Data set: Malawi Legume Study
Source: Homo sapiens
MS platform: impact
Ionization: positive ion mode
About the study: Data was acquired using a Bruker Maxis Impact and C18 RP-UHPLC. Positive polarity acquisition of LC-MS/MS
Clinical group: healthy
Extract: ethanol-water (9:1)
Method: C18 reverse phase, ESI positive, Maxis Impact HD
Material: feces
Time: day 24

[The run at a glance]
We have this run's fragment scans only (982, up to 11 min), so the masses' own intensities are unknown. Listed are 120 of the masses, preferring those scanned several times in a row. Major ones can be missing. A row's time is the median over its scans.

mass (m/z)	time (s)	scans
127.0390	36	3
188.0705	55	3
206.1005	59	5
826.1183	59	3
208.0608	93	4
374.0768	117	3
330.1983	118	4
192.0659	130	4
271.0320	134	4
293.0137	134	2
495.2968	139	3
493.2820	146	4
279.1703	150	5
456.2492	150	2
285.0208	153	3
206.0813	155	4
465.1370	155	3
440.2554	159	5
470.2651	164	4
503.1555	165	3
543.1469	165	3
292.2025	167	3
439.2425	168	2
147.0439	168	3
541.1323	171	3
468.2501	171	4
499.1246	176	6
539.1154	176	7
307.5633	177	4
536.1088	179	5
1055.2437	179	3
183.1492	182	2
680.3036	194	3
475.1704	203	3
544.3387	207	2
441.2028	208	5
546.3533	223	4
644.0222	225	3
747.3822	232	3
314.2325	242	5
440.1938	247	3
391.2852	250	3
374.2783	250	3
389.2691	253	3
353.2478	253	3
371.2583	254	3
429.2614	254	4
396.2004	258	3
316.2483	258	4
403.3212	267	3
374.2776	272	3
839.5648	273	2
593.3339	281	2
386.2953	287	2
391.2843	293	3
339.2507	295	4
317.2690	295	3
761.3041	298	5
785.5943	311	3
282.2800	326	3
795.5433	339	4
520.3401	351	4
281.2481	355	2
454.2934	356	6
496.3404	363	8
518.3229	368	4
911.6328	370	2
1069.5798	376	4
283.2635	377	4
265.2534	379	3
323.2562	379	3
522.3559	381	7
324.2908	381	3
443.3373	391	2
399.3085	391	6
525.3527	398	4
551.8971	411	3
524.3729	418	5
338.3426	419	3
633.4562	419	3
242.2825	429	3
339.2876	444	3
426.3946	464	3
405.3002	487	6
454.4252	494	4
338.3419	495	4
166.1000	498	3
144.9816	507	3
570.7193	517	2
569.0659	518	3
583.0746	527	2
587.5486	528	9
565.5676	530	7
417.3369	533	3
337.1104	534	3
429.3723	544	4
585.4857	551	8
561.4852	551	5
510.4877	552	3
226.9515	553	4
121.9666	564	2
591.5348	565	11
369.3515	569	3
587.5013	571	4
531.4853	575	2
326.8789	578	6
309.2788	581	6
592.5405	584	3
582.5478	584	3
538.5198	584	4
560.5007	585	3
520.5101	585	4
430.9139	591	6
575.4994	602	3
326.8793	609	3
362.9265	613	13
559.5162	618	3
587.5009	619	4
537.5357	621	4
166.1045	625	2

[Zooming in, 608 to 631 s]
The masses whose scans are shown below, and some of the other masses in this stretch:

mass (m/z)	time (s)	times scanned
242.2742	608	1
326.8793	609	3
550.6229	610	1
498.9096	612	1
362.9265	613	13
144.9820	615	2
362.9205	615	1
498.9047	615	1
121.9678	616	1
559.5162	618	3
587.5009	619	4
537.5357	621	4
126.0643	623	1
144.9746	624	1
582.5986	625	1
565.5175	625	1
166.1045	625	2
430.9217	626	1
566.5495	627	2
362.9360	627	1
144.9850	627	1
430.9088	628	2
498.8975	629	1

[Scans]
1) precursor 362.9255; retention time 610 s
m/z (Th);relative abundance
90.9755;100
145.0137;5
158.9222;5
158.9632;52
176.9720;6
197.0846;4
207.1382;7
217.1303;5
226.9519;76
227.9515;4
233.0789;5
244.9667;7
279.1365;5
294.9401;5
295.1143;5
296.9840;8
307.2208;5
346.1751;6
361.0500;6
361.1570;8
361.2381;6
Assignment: Likely salt cluster ion.

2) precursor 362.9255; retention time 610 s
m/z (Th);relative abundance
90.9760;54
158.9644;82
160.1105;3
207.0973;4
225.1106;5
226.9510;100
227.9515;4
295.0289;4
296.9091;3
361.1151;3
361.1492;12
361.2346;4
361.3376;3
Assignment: Likely salt cluster ion.

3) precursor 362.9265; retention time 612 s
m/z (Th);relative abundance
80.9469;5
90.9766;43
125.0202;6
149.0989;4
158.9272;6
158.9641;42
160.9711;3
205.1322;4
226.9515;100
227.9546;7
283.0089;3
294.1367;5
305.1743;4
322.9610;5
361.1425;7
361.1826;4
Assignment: Likely salt cluster ion.

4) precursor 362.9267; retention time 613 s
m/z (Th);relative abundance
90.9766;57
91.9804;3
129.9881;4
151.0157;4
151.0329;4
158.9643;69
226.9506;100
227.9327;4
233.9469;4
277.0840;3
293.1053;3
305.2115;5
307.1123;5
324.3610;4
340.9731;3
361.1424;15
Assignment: Likely salt cluster ion.

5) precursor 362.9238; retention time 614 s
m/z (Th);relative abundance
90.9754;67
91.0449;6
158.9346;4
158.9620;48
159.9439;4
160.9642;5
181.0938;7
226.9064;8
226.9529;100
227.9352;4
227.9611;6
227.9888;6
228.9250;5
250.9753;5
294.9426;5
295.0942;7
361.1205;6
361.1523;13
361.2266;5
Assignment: Likely salt cluster ion.

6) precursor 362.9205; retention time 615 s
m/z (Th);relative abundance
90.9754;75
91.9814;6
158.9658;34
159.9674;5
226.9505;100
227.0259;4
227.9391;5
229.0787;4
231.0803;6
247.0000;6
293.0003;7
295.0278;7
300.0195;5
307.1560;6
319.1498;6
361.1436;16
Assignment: Likely inorganic or metal-containing ion.

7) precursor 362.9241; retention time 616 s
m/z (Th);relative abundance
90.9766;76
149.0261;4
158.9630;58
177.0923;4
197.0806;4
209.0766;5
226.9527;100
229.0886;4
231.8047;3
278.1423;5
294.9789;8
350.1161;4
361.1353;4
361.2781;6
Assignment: Likely salt cluster ion.

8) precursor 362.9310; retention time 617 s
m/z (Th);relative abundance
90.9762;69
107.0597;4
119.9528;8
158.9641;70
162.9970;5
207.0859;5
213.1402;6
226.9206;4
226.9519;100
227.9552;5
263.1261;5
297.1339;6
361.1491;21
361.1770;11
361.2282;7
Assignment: Likely inorganic or metal-containing ion.

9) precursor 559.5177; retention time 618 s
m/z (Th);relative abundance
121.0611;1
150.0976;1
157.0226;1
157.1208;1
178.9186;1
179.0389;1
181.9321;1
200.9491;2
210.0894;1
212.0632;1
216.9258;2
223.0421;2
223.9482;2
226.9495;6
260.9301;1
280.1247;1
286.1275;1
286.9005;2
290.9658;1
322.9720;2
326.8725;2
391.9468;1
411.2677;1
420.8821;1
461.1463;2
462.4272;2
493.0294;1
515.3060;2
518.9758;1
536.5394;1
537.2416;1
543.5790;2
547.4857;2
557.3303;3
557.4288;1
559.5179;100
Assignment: Tentative composition C34H68N2NaO2+. Another ion of the same compound would help confirm this.

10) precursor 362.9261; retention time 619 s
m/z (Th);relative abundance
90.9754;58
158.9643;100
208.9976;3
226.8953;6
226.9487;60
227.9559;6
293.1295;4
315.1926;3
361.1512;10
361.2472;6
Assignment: Likely salt cluster ion.

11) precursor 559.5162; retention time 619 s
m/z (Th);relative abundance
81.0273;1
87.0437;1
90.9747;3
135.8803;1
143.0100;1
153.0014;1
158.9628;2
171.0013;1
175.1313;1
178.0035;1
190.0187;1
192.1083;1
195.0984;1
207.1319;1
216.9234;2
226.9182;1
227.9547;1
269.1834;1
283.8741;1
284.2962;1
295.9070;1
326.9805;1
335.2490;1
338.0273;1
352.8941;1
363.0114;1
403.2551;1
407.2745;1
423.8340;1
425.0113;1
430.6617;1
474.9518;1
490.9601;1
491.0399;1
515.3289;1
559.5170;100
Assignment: Tentative composition C34H68N2NaO2+. Another ion of the same compound would help confirm this.

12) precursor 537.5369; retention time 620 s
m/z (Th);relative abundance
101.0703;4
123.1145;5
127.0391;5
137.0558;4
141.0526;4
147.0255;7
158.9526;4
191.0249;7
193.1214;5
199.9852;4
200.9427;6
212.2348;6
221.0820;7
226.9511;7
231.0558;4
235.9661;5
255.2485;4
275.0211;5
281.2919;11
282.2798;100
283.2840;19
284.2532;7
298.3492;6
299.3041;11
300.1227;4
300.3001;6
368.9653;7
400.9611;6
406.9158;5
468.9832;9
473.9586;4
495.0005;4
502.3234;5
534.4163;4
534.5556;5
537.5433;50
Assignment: Ranked ion formulas (unconfirmed): C34H69N2O2+ 0.17. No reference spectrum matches.

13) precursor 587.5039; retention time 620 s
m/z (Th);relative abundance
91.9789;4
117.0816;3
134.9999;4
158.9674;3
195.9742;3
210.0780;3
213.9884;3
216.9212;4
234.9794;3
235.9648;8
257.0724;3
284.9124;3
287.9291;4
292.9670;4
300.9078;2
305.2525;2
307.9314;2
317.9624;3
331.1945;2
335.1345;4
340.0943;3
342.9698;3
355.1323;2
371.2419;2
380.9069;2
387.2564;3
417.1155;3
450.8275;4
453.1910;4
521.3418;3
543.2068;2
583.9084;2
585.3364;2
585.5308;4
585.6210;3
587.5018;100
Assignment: Tentative composition C36H68NaO4+. Another ion of the same compound would help confirm this.

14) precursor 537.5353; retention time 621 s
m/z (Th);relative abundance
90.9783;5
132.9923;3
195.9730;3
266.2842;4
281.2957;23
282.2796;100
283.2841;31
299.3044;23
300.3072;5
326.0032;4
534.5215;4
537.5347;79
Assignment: Tentatively N-[2-(hexadecanoylamino)ethyl]hexadecanamide, CCCCCCCCCCCCCCCC(=O)NCCNC(=O)CCCCCCCCCCCCCCC or a related isomer (C34H68N2O2, [M+H]+). This scan alone may not settle the call.
Fragment ions: 266.2842 C18H36N+ | 281.2957 C18H37N2+ | 282.2796 C18H36NO+ | 299.3044 C18H39N2O+ | 537.5347 precursor

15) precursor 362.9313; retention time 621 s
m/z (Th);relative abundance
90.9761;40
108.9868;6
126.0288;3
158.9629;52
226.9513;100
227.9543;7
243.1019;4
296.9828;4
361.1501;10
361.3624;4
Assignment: Probably not a sample metabolite as such: salt cluster ion, C2H9O10SNa6+.

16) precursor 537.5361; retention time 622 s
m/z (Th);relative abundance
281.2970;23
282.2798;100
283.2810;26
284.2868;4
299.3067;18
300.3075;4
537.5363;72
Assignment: Tentatively N-[2-(hexadecanoylamino)ethyl]hexadecanamide, CCCCCCCCCCCCCCCC(=O)NCCNC(=O)CCCCCCCCCCCCCCC or a related isomer (C34H68N2O2, [M+H]+). This scan alone may not settle the call.
Fragment ions: 281.2970 C18H37N2+ | 282.2798 C18H36NO+ | 299.3067 C18H39N2O+ | 537.5363 precursor

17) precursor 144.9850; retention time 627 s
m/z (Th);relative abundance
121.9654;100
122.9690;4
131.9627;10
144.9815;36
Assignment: Tentative composition C5H2N2NaS+. Much of the strong signal is not assigned to this ion.

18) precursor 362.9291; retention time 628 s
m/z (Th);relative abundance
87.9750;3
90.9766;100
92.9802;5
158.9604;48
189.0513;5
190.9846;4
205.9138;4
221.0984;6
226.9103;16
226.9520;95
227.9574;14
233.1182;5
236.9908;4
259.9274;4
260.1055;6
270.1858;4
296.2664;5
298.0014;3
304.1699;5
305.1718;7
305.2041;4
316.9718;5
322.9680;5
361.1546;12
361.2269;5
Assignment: Likely salt cluster ion.

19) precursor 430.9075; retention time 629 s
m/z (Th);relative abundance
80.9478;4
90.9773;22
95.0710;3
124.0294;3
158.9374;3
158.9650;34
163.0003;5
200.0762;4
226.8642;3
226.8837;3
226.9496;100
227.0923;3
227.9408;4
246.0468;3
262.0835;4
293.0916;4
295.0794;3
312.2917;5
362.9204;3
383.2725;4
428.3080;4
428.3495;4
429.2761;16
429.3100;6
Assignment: Likely inorganic or metal-containing ion.

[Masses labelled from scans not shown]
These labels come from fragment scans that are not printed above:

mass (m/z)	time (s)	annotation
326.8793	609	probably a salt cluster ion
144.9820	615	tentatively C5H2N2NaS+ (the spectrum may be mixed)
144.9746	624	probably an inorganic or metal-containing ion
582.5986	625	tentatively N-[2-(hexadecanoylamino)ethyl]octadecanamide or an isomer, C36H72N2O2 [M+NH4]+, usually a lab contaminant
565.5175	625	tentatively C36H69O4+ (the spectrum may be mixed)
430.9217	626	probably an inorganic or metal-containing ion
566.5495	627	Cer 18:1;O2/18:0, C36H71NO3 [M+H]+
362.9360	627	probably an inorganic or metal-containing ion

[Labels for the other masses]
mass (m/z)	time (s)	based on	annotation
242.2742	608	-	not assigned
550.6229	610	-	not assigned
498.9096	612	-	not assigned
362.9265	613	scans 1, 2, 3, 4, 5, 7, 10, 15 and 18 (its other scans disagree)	probably a salt cluster ion
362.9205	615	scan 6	probably an inorganic or metal-containing ion
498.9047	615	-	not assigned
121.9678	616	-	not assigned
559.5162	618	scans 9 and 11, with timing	probably [M+Na]+ of the molecule that gives 537.5357 (tentatively N-[2-(hexadecanoylamino)ethyl]hexadecanamide or an isomer), usually a lab contaminant
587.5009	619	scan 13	tentatively C36H68NaO4+
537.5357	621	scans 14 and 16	tentatively N-[2-(hexadecanoylamino)ethyl]hexadecanamide or an isomer, C34H68N2O2 [M+H]+, usually a lab contaminant
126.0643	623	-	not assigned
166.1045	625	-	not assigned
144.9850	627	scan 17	tentatively C5H2N2NaS+ (the spectrum may be mixed)
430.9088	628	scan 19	probably an inorganic or metal-containing ion
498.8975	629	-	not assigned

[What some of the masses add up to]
- At 621 s, 2 masses probably come from one molecule, tentatively N-[2-(hexadecanoylamino)ethyl]hexadecanamide or an isomer (C34H68N2O2), usually a lab contaminant: 537.5357 [M+H]+ and 559.5162 [M+Na]+.